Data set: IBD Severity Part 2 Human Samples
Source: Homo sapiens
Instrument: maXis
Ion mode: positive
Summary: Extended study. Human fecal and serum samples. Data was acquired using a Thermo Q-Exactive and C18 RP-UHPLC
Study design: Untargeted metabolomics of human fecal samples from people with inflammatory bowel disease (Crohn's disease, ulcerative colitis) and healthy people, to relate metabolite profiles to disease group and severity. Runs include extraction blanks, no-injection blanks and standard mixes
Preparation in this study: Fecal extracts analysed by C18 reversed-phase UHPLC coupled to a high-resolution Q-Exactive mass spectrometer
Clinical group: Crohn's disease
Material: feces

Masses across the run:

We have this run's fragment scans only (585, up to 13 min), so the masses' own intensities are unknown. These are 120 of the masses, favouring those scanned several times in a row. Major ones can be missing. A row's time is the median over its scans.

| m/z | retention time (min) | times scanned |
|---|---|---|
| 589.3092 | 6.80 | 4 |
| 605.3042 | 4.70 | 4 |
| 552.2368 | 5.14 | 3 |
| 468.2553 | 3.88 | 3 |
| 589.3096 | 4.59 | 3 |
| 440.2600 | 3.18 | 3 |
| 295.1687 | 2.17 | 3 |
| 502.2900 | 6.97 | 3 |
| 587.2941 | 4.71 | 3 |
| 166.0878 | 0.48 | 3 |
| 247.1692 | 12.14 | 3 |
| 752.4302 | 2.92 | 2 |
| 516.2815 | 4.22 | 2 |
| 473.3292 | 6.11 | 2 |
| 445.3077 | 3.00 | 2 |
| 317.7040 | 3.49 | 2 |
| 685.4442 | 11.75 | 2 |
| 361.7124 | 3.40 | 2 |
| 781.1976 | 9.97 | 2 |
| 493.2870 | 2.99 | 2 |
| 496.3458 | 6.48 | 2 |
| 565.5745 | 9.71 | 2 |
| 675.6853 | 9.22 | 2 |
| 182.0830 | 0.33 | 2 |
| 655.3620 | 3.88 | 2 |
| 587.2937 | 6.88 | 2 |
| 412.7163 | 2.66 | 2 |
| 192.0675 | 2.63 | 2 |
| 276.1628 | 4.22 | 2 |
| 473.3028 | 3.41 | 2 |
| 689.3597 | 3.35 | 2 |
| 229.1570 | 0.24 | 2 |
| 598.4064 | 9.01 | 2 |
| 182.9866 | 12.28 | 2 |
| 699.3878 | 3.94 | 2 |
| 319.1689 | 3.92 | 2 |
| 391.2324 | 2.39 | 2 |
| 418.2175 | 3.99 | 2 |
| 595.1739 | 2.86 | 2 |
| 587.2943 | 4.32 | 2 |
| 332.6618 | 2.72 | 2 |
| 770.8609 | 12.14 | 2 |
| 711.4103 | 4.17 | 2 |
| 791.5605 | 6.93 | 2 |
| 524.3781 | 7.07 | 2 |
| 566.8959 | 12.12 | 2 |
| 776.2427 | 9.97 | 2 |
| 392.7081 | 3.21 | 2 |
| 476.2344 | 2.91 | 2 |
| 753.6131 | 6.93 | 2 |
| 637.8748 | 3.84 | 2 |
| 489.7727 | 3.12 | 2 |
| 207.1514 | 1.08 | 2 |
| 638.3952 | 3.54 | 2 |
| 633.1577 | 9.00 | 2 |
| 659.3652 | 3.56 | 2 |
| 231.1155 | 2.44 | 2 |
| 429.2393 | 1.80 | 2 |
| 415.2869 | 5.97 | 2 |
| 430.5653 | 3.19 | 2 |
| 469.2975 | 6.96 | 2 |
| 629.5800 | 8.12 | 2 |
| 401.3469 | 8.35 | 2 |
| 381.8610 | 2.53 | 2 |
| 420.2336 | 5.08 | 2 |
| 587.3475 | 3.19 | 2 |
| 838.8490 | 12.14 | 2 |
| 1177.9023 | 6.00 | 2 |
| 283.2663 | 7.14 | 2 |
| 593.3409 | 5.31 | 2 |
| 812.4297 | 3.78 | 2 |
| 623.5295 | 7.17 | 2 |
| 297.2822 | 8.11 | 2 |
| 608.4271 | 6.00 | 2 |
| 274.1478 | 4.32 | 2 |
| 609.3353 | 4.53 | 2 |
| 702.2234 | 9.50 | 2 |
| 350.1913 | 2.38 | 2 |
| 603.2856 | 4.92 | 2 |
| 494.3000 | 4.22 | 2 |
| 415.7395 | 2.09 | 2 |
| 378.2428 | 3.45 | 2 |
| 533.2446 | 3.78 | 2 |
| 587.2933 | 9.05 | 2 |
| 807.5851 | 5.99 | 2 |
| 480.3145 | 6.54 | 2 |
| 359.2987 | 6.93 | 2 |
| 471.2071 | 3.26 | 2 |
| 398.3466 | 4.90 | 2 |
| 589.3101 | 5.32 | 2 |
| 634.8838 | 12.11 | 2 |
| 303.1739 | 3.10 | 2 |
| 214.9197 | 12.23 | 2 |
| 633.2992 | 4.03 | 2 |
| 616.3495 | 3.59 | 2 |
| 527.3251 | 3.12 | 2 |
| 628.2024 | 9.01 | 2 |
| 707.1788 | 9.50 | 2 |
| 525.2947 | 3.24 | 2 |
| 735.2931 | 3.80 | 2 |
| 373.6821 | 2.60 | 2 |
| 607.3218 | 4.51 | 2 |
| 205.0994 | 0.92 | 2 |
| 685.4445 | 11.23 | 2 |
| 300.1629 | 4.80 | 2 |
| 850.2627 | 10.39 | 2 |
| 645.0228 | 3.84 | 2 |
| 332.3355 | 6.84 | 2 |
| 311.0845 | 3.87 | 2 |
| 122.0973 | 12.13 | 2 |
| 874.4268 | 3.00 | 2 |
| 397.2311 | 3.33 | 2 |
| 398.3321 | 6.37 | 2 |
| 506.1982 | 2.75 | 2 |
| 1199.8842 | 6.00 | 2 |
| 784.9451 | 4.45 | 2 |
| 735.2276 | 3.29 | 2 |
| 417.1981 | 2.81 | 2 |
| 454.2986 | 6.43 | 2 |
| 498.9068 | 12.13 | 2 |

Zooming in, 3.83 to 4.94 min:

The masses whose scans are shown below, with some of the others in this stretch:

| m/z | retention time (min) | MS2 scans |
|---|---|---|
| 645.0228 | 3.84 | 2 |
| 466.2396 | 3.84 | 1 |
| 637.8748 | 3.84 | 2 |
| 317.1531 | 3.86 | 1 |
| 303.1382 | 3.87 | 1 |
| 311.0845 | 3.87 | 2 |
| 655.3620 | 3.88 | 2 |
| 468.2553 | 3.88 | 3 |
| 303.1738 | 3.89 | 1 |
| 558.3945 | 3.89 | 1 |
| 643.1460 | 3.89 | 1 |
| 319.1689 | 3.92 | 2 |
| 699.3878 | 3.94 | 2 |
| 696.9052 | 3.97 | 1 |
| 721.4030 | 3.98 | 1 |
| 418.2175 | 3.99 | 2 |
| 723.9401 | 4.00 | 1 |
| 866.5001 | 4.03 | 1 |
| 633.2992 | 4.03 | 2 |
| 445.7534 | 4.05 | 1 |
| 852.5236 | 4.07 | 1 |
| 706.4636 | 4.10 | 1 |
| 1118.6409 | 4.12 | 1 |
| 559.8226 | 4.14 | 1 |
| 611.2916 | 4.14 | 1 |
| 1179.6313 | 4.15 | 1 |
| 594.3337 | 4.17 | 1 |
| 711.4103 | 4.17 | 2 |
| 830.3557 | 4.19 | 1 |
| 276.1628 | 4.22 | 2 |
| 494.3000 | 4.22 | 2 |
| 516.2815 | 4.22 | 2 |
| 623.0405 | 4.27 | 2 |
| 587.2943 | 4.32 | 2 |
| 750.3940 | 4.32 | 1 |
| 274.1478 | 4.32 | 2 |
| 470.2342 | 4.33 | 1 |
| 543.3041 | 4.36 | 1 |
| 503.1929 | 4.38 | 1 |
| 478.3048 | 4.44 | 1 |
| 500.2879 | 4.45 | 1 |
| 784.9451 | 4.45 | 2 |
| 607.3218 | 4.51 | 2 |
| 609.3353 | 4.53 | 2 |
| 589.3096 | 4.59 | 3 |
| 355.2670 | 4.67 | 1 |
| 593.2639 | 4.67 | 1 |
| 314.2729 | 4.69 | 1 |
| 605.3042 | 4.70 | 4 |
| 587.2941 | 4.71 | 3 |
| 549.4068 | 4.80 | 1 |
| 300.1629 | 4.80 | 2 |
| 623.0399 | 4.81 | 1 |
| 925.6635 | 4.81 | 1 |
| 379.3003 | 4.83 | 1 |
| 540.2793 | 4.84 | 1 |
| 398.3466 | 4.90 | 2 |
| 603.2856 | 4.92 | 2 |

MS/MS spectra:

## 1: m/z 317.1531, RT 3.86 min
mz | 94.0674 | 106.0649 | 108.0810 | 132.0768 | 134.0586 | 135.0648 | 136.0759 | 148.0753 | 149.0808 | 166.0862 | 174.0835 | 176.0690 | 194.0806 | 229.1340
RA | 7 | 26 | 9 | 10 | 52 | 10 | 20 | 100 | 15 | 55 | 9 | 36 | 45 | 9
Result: C17H21N2O4+; most likely C17H20N2O4 as [M+H]+. No structure assigned.
Peak assignments: m/z 106.0649 C7H8N+; m/z 108.0810 C7H10N+; m/z 134.0586 C8H8NO+ loss of C9H13NO3; m/z 136.0759 C8H10NO+ loss of C9H11NO3; m/z 148.0753 C9H10NO+ loss of C8H11NO3; m/z 166.0862 C9H12NO2+ loss of C8H9NO2; m/z 176.0690 C10H10NO2+ loss of C7H11NO2; m/z 194.0806 C10H12NO3+ loss of C7H9NO; m/z 229.1340 C14H17N2O+ loss of C3H4O3
Possible structures for C17H20N2O4 [M+H]+ (probability): 13% Cc1c(C=O)[nH]c(Cc2[nH]c(C=O)c(C)c2CCC(=O)O)c1C (in silico); 3% Cc1c(C=O)[nH]c(Cc2[nH]c(C=O)c(CCC(=O)O)c2C)c1C (in silico); 84% other

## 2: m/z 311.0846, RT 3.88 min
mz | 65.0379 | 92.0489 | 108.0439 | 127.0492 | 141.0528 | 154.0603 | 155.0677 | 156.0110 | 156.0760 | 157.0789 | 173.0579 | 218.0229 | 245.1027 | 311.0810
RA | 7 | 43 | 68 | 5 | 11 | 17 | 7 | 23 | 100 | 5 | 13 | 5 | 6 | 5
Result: [M+H]+ of C12H14N4O4S; best candidate, uncertain: Sulfadimethoxine, COc1cc(NS(=O)(=O)c2ccc(N)cc2)nc(OC)n1. A better scan would help confirm this.
Peak assignments: m/z 65.0379 C5H5+; m/z 92.0489 C6H6N+; m/z 108.0439 C6H6NO+; m/z 127.0492 C5H7N2O2+ loss of C7H8N2O2S; m/z 141.0528 C7H9O3+ loss of C5H6N4OS; m/z 154.0603 C6H8N3O2+ loss of C6H7NO2S; m/z 156.0110 C6H6NO2S+ loss of C6H9N3O2; m/z 156.0760 C6H10N3O2+ loss of C6H5NO2S; m/z 218.0229 C6H8N3O4S+ loss of C6H7N; m/z 245.1027 C12H13N4O2+ loss of H2O2S; m/z 311.0810 C12H15N4O4S+ (precursor)
Possible structures for C12H14N4O4S [M+H]+ (probability): 69% Sulfadimethoxine, COc1cc(NS(=O)(=O)c2ccc(N)cc2)nc(OC)n1; 7% Sulfadoxine, COc1ncnc(NS(=O)(=O)c2ccc(N)cc2)c1OC; 5% sulphamoprine, COc1cc(OC)nc(NS(=O)(=O)c2ccc(N)cc2)n1; 19% other

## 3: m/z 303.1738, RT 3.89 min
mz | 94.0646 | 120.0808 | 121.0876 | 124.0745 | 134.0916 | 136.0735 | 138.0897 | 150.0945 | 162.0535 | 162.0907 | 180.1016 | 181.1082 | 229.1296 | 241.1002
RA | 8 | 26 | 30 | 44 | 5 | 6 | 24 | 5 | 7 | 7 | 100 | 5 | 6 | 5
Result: Tentative composition C17H23N2O3+.
Peak assignments: m/z 94.0646 C6H8N+; m/z 120.0808 C8H10N+ loss of C9H13NO3; m/z 124.0745 C7H10NO+ loss of C10H13NO2; m/z 136.0735 C8H10NO+ loss of C9H13NO2; m/z 138.0897 C8H12NO+ loss of C9H11NO2; m/z 162.0535 C9H8NO2+ loss of C8H15NO; m/z 162.0907 C10H12NO+ loss of C7H11NO2; m/z 180.1016 C10H14NO2+ loss of C7H9NO; m/z 229.1296 C14H17N2O+ loss of C3H6O2

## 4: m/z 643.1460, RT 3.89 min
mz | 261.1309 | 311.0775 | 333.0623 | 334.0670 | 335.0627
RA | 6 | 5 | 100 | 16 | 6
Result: Appears at about the same time as scan 2, and the two masses fit one molecule, C12H14N4O4S, as [M+H]+ there and [2M+Na]+ here. That would make the ion C24H28N8NaO8S2+.

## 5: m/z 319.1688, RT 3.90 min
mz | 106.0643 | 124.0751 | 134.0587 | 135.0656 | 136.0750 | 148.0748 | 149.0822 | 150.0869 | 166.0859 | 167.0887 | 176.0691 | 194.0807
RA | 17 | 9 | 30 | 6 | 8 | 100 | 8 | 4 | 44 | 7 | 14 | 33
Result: C17H23N2O4+; most likely C17H22N2O4 as [M+H]+. No structure assigned.
Peak assignments: m/z 106.0643 C7H8N+; m/z 124.0751 C7H10NO+ loss of C10H13NO3; m/z 134.0587 C8H8NO+ loss of C9H15NO3; m/z 135.0656 C5H11O4+ loss of C12H12N2; m/z 136.0750 C8H10NO+ loss of C9H13NO3; m/z 148.0748 C9H10NO+ loss of C8H13NO3; m/z 166.0859 C9H12NO2+ loss of C8H11NO2; m/z 176.0691 C10H10NO2+ loss of C7H13NO2; m/z 194.0807 C10H12NO3+ loss of C7H11NO

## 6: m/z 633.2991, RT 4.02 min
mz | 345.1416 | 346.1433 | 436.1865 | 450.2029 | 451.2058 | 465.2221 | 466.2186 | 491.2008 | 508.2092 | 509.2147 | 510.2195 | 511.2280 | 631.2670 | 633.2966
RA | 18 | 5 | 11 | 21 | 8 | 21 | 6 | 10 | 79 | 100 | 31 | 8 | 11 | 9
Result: Tentative composition C34H41N4O8+.
Peak assignments: m/z 491.2008 C29H31O7+ loss of C5H10N4O; m/z 509.2147 C29H33O8+ loss of C5H8N4

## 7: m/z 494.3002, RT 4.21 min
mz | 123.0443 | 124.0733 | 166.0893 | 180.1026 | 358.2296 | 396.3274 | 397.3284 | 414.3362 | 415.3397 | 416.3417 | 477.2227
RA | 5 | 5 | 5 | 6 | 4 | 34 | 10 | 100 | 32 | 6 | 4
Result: C27H44NO5S+; most likely C27H43NO5S as [M+H]+. No structure assigned.
Peak assignments: m/z 123.0443 C7H7O2+; m/z 124.0733 C7H10NO+; m/z 166.0893 C6H16NO2S+; m/z 396.3274 C27H42NO+ loss of H2O4S; m/z 414.3362 C27H44NO2+ loss of SO3

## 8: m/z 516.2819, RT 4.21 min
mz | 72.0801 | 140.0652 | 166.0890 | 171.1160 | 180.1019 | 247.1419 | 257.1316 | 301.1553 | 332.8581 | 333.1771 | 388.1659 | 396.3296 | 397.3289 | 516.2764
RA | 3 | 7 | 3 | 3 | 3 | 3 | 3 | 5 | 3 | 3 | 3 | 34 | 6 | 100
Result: Appears at about the same time as scan 7, and together they fit one molecule, C27H43NO5S, as [M+H]+ there and [M+Na]+ here. That would make the ion C27H43NNaO5S+.

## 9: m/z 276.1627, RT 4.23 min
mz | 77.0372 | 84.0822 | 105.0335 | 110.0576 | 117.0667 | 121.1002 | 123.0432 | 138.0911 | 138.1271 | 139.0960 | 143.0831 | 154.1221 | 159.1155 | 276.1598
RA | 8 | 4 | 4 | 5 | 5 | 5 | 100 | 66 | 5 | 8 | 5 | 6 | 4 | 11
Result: Tentative composition C16H22NO3+. A better scan would help confirm this.
Peak assignments: m/z 77.0372 C6H5+ loss of C10H17NO3; m/z 84.0822 C5H10N+ loss of C11H12O3; m/z 105.0335 C7H5O+ loss of C9H17NO2; m/z 110.0576 C6H8NO+ loss of C10H14O2; m/z 121.1002 C9H13+ loss of C7H9NO3; m/z 123.0432 C7H7O2+ loss of C9H15NO; m/z 138.0911 C8H12NO+ loss of C8H10O2; m/z 138.1271 C9H16N+ loss of C7H6O3; m/z 143.0831 C11H11+ loss of C5H11NO3; m/z 154.1221 C9H16NO+ loss of C7H6O2; m/z 159.1155 C12H15+ loss of C4H7NO3; m/z 276.1598 C16H22NO3+ (precursor)
Possible structures for C16H21NO3 [M+H]+ (probability): 12% O=C(C=CCCc1ccc(O)c(O)c1)N1CCCCC1 (in silico); 88% other

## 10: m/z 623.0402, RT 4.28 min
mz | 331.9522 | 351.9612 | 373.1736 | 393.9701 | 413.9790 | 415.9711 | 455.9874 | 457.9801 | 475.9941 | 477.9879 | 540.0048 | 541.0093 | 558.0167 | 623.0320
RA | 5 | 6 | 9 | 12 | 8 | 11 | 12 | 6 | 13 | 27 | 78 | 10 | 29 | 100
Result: Likely inorganic or metal-containing ion. A better scan would help confirm this.

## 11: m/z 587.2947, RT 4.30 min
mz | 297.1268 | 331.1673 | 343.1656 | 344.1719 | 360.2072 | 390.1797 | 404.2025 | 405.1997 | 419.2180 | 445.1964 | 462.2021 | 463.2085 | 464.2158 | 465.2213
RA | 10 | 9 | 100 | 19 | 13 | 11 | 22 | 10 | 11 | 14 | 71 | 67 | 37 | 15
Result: Tentative composition C33H39N4O6+.
Peak assignments: m/z 297.1268 C22H17O+; m/z 445.1964 C28H29O5+ loss of C5H10N4O; m/z 463.2085 C28H31O6+ loss of C5H8N4
Possible structures for C33H38N4O6 [M+H]+ (probability): 10% C=CC1=C(C)C(=O)NC1=CC1=NC(=Cc2[nH]c(CC3NC(=O)C(CC)=C3C)c(C)c2CCC(=O)O)C(CCC(=O)O)=C1C (in silico); 90% other

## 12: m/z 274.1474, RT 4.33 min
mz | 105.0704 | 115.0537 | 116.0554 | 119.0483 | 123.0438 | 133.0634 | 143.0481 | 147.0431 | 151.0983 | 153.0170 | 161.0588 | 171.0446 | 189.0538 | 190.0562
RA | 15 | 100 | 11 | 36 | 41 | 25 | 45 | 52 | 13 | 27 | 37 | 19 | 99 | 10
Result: [M+H]+ of C16H19NO3; best candidate, uncertain: O=C(C=CC=Cc1ccc(O)c(O)c1)N1CCCCC1.
Peak assignments: m/z 105.0704 C8H9+ loss of C8H11NO3; m/z 115.0537 C9H7+ loss of C7H13NO3; m/z 119.0483 C8H7O+ loss of C8H13NO2; m/z 123.0438 C7H7O2+ loss of C9H13NO; m/z 133.0634 C9H9O+ loss of C7H11NO2; m/z 143.0481 C10H7O+ loss of C6H13NO2; m/z 147.0431 C9H7O2+ loss of C7H13NO; m/z 161.0588 C10H9O2+ loss of C6H11NO; m/z 171.0446 C11H7O2+ loss of C5H13NO; m/z 189.0538 C11H9O3+ loss of C5H11N
Possible structures for C16H19NO3 [M+H]+ (probability): 63% O=C(C=CC=Cc1ccc(O)c(O)c1)N1CCCCC1; 3% O=C(C=CC=Cc1cccc(O)c1O)N1CCCCC1 (in silico); 34% other

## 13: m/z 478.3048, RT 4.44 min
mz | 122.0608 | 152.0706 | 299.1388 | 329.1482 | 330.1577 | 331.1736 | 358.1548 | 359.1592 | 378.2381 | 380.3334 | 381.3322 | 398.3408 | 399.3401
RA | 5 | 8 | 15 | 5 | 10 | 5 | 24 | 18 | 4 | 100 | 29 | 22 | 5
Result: Tentative composition C27H44NO4S+.
Peak assignments: m/z 122.0608 C7H8NO+; m/z 152.0706 C8H10NO2+; m/z 331.1736 C20H27O2S+ loss of C7H17NO2; m/z 378.2381 C25H32NO2+; m/z 380.3334 C27H42N+ loss of H2O4S; m/z 398.3408 C27H44NO+ loss of SO3

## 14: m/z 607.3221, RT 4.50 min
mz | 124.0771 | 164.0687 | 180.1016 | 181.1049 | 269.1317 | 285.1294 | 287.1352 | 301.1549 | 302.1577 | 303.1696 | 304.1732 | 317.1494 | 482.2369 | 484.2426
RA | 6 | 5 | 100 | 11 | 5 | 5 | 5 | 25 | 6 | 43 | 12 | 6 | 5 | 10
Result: C33H43N4O7+; most likely C33H42N4O7 as [M+H]+. No structure assigned.
Peak assignments: m/z 164.0687 C9H10NO2+; m/z 180.1016 C10H14NO2+; m/z 285.1294 C14H21O6+; m/z 482.2369 C30H32N3O3+

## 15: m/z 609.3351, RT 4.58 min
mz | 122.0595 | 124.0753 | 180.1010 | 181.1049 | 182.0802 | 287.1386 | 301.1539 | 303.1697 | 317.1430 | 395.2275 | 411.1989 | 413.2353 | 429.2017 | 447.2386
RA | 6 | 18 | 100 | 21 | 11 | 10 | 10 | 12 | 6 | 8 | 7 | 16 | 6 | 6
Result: C33H45N4O7+; most likely C33H44N4O7 as [M+H]+. No structure assigned. A better scan would help confirm this.
Peak assignments: m/z 122.0595 C7H8NO+; m/z 124.0753 C7H10NO+; m/z 180.1010 C10H14NO2+; m/z 182.0802 C9H12NO3+; m/z 317.1430 C12H21N4O6+; m/z 411.1989 C22H27N4O4+ loss of C11H18O3
Possible structures for C33H44N4O7 [M+H]+ (probability): 22% CCC1=C(C)C(Cc2[nH]c(Cc3[nH]c(CC4NC(=O)C(C)=C4CCO)c(C)c3CCC(=O)O)c(CCC(=O)O)c2C)NC1=O; 3% CC=C1C(=O)NC(Cc2[nH]c(Cc3[nH]c(=CC4NC(=O)C(C)C4CC)c(=CO)c3CCC(=O)O)c(CCC(=O)O)c2C)C1C; 3% CCC1C(=O)NC(Cc2[nH]c(Cc3[nH]c(C=C4NC(=O)C(C)C4CC)c(C)c3CCC(=O)O)c(CCC(=O)O)c2C)C1=CO; 72% other

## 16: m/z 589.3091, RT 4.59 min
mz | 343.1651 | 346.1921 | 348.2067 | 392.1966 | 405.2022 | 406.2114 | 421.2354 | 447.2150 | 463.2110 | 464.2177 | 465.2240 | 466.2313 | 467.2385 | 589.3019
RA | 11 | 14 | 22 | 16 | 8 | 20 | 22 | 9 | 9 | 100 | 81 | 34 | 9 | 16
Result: Tentative composition C33H41N4O6+. Another ion of the same compound would help confirm this.
Peak assignments: m/z 348.2067 C22H26N3O+; m/z 447.2150 C28H31O5+ loss of C5H10N4O; m/z 463.2110 C28H31O6+ loss of C5H10N4; m/z 465.2240 C28H33O6+ loss of C5H8N4

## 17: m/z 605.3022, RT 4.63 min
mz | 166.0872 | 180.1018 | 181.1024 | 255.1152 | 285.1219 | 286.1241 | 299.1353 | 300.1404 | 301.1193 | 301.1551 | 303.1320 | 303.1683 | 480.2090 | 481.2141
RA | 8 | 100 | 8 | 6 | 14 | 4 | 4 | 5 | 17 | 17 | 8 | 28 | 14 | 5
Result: C33H41N4O7+; most likely C33H40N4O7 as [M+H]+. No structure assigned.
Peak assignments: m/z 166.0872 C9H12NO2+; m/z 180.1018 C10H14NO2+; m/z 285.1219 C16H17N2O3+; m/z 300.1404 C14H22NO6+; m/z 303.1320 C16H19N2O4+; m/z 303.1683 C17H23N2O3+

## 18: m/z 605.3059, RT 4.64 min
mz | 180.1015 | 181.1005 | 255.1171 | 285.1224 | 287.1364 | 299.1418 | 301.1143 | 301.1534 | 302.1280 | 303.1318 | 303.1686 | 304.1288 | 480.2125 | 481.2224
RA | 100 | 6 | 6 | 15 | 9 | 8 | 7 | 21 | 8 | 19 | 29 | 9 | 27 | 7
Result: C33H41N4O7+; most likely C33H40N4O7 as [M+H]+. No structure assigned. Class: Tetrapyrroles and derivatives. A better scan would help confirm this.
Peak assignments: m/z 180.1015 C10H14NO2+; m/z 181.1005 C14H13+; m/z 299.1418 C22H19O+; m/z 301.1534 C17H21N2O3+; m/z 302.1280 C19H16N3O+; m/z 303.1686 C17H23N2O3+; m/z 481.2224 C28H33O7+ loss of C5H8N4

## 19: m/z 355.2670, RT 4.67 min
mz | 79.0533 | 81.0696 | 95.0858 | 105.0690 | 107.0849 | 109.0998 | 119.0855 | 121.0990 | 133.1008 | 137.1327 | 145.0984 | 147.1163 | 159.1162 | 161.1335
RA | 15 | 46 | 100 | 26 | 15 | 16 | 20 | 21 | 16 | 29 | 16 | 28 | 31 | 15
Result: Tentative composition C24H35O2+.
Peak assignments: m/z 79.0533 C6H7+; m/z 81.0696 C6H9+; m/z 95.0858 C7H11+; m/z 105.0690 C8H9+; m/z 107.0849 C8H11+; m/z 109.0998 C8H13+; m/z 119.0855 C9H11+; m/z 121.0990 C9H13+; m/z 133.1008 C10H13+; m/z 137.1327 C10H17+; m/z 147.1163 C11H15+; m/z 159.1162 C12H15+ loss of C12H20O2; m/z 161.1335 C12H17+ loss of C12H18O2

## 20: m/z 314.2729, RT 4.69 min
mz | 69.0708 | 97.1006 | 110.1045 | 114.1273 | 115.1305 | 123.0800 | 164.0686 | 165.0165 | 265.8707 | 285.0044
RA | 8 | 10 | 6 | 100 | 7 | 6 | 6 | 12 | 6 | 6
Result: C18H36NO3+; most likely C18H35NO3 as [M+H]+. No structure assigned.
Peak assignments: m/z 69.0708 C5H9+; m/z 97.1006 C7H13+; m/z 114.1273 C7H16N+; m/z 123.0800 C8H11O+
Possible structures for C18H35NO3 [M+H]+ (probability): 15% CCCCCCCCCC(=O)NC(CCCCCC)C(=O)O (in silico); 85% other

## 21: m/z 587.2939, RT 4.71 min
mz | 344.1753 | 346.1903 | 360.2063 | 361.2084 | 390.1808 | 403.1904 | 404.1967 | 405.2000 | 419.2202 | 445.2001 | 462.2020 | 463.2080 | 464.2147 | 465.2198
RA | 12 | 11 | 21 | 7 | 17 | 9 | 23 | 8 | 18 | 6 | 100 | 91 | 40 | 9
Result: Tentative composition C33H39N4O6+.
Peak assignments: m/z 344.1753 C22H22N3O+; m/z 346.1903 C22H24N3O+; m/z 360.2063 C23H26N3O+; m/z 403.1904 C26H27O4+ loss of C7H12N4O2; m/z 445.2001 C28H29O5+ loss of C5H10N4O; m/z 463.2080 C28H31O6+ loss of C5H8N4
Possible structures for C33H38N4O6 [M+H]+ (probability): 10% C=CC1=C(C)C(=O)NC1=CC1=NC(=Cc2[nH]c(CC3NC(=O)C(CC)=C3C)c(C)c2CCC(=O)O)C(CCC(=O)O)=C1C (in silico); 90% other

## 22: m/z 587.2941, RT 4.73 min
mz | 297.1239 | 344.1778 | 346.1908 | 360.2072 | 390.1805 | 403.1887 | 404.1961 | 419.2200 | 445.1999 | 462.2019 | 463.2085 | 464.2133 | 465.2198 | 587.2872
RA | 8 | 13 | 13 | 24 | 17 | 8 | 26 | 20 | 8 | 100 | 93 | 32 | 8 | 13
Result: Tentative composition C33H39N4O6+. Class: Tetrapyrroles and derivatives.
Peak assignments: m/z 346.1908 C22H24N3O+; m/z 445.1999 C28H29O5+ loss of C5H10N4O; m/z 463.2085 C28H31O6+ loss of C5H8N4; m/z 587.2872 C33H39N4O6+ (precursor)
Possible structures for C33H38N4O6 [M+H]+ (probability): 10% C=CC1=C(C)C(=O)NC1=CC1=NC(=Cc2[nH]c(CC3NC(=O)C(CC)=C3C)c(C)c2CCC(=O)O)C(CCC(=O)O)=C1C (in silico); 90% other

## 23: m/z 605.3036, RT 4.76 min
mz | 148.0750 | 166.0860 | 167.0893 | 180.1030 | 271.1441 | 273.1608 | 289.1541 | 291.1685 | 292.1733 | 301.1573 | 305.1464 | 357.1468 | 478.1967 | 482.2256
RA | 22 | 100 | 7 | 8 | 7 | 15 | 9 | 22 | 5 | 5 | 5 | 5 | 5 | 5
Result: C33H41N4O7+; most likely C33H40N4O7 as [M+H]+. No structure assigned.
Peak assignments: m/z 148.0750 C9H10NO+; m/z 166.0860 C9H12NO2+; m/z 180.1030 C10H14NO2+; m/z 291.1685 C16H23N2O3+; m/z 301.1573 C22H21O+

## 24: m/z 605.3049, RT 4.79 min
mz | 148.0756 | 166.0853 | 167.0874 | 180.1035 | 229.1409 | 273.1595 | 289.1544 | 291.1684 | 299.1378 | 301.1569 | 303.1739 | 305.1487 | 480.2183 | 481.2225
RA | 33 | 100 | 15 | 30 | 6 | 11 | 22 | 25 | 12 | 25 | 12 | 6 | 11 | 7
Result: C33H41N4O7+; most likely C33H40N4O7 as [M+H]+. No structure assigned. A better scan would help confirm this.
Peak assignments: m/z 148.0756 C9H10NO+; m/z 166.0853 C9H12NO2+; m/z 291.1684 C16H23N2O3+; m/z 299.1378 C17H19N2O3+; m/z 301.1569 C22H21O+; m/z 303.1739 C22H23O+; m/z 480.2183 C31H30NO4+; m/z 481.2225 C28H33O7+ loss of C5H8N4

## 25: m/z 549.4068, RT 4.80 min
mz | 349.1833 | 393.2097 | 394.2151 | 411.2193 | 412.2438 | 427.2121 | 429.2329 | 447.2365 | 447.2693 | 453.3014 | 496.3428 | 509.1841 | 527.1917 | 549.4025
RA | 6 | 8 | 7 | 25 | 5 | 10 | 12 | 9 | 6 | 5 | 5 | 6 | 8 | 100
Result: Tentative composition C30H53N4O5+. A better scan would help confirm this.

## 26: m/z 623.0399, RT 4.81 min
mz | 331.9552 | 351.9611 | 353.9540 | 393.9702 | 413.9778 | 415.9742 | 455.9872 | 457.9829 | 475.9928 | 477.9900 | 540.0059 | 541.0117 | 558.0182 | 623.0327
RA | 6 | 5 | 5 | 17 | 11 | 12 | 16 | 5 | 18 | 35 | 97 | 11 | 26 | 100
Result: Likely inorganic or metal-containing ion. A better scan would help confirm this.

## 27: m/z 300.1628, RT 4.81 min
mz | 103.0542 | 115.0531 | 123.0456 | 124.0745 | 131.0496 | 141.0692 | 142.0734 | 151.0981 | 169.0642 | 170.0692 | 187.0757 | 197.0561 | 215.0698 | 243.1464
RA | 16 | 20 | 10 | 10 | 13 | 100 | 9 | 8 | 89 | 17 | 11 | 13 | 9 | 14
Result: [M+H]+ of C18H21NO3; best candidate, uncertain: O=C(C=CC=CC=Cc1ccc(O)c(O)c1)N1CCCCC1. A better scan would help confirm this.
Peak assignments: m/z 103.0542 C8H7+ loss of C10H15NO3; m/z 115.0531 C9H7+ loss of C9H15NO3; m/z 124.0745 C7H10NO+ loss of C11H12O2; m/z 131.0496 C9H7O+ loss of C9H15NO2; m/z 141.0692 C11H9+ loss of C7H13NO3; m/z 169.0642 C12H9O+ loss of C6H13NO2; m/z 187.0757 C12H11O2+ loss of C6H11NO; m/z 215.0698 C13H11O3+ loss of C5H11N
Possible structures for C18H21NO3 [M+H]+ (probability): 62% O=C(C=CC=CC=Cc1ccc(O)c(O)c1)N1CCCCC1; 38% other

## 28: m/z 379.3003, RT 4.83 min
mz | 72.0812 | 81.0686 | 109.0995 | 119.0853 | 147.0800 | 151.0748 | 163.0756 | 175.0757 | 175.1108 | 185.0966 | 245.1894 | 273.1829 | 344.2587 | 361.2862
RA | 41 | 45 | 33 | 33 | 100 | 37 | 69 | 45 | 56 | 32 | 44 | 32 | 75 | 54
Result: Tentative composition C22H39N2O3+.
Peak assignments: m/z 72.0812 C4H10N+; m/z 81.0686 C6H9+; m/z 109.0995 C8H13+; m/z 119.0853 C9H11+; m/z 147.0800 C10H11O+; m/z 151.0748 C9H11O2+; m/z 163.0756 C10H11O2+; m/z 175.0757 C11H11O2+; m/z 175.1108 C12H15O+; m/z 185.0966 C13H13O+; m/z 245.1894 C17H25O+ loss of C5H14N2O2; m/z 344.2587 C22H34NO2+ loss of H2O + NH3; m/z 361.2862 C22H37N2O2+ loss of H2O

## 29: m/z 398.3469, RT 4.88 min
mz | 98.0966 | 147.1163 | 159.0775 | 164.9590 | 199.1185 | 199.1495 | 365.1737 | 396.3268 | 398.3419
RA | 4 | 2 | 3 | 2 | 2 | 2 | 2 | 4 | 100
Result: Composition C27H44NO+; not identified further. A better scan would help confirm this.

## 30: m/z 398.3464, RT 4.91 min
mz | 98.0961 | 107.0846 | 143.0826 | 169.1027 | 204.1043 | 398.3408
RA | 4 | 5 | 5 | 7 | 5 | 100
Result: Tentative composition C27H44NO+. A better scan would help confirm this.

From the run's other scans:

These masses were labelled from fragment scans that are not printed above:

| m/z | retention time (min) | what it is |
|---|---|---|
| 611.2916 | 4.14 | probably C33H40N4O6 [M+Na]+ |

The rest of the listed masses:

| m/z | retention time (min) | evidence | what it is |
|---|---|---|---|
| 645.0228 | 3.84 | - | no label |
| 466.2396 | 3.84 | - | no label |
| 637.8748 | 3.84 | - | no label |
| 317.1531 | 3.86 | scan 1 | probably C17H20N2O4 [M+H]+ |
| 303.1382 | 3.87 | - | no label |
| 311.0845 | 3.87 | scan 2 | tentatively Sulfadimethoxine, C12H14N4O4S [M+H]+, often an added standard |
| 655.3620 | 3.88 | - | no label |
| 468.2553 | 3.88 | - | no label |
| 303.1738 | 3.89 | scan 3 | tentatively C17H23N2O3+ |
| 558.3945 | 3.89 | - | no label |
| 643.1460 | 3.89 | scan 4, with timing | probably [2M+Na]+ of the molecule that gives 311.0845 (tentatively Sulfadimethoxine), often an added standard |
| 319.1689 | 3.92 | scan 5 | probably C17H22N2O4 [M+H]+ |
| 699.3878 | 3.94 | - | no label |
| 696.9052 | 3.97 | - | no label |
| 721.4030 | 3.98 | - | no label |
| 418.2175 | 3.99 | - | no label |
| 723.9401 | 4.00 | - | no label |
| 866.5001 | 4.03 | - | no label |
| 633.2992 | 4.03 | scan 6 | tentatively C34H41N4O8+ |
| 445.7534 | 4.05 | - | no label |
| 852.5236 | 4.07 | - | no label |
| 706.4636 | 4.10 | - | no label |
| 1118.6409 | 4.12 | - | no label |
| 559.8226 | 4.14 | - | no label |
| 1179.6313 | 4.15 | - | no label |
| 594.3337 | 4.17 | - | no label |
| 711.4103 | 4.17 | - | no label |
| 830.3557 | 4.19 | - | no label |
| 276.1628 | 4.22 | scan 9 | tentatively C16H22NO3+ |
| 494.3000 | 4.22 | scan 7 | probably C27H43NO5S [M+H]+ |
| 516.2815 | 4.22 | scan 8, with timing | probably [M+Na]+ of the molecule that gives 494.3000 (C27H43NO5S) |
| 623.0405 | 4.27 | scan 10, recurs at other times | probably an inorganic or metal-containing ion (perhaps background, or a peak's tail) |
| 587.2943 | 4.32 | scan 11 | tentatively C33H39N4O6+ |
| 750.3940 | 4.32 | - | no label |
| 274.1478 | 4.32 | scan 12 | tentatively O=C(C=CC=Cc1ccc(O)c(O)c1)N1CCCCC1, C16H19NO3 [M+H]+ |
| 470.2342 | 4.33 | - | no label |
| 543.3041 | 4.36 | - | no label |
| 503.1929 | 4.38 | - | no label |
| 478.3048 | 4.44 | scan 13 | tentatively C27H44NO4S+ |
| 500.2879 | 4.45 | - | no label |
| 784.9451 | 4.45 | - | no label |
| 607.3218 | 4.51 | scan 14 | probably C33H42N4O7 [M+H]+ |
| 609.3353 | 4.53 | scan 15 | probably C33H44N4O7 [M+H]+ |
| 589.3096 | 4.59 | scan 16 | tentatively C33H41N4O6+ |
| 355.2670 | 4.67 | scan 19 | tentatively C24H35O2+ |
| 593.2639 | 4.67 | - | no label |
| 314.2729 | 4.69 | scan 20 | probably C18H35NO3 [M+H]+ |
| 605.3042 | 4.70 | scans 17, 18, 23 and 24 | probably C33H40N4O7 [M+H]+ |
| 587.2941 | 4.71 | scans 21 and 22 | tentatively C33H39N4O6+ |
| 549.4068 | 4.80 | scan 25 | tentatively C30H53N4O5+ |
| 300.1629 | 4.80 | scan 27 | tentatively O=C(C=CC=CC=Cc1ccc(O)c(O)c1)N1CCCCC1, C18H21NO3 [M+H]+ |
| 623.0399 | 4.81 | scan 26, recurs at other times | probably an inorganic or metal-containing ion (perhaps background, or a peak's tail) |
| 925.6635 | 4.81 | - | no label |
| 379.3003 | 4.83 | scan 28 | tentatively C22H39N2O3+ |
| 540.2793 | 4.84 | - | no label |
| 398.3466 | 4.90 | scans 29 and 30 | probably C27H44NO+ |
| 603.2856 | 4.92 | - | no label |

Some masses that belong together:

- At 3.87 min, 2 masses probably come from one molecule, tentatively Sulfadimethoxine (C12H14N4O4S), often an added standard: 311.0845 [M+H]+ and 643.1460 [2M+Na]+.
- At 4.22 min, 2 masses probably come from one molecule, C27H43NO5S: 494.3000 [M+H]+ and 516.2815 [M+Na]+.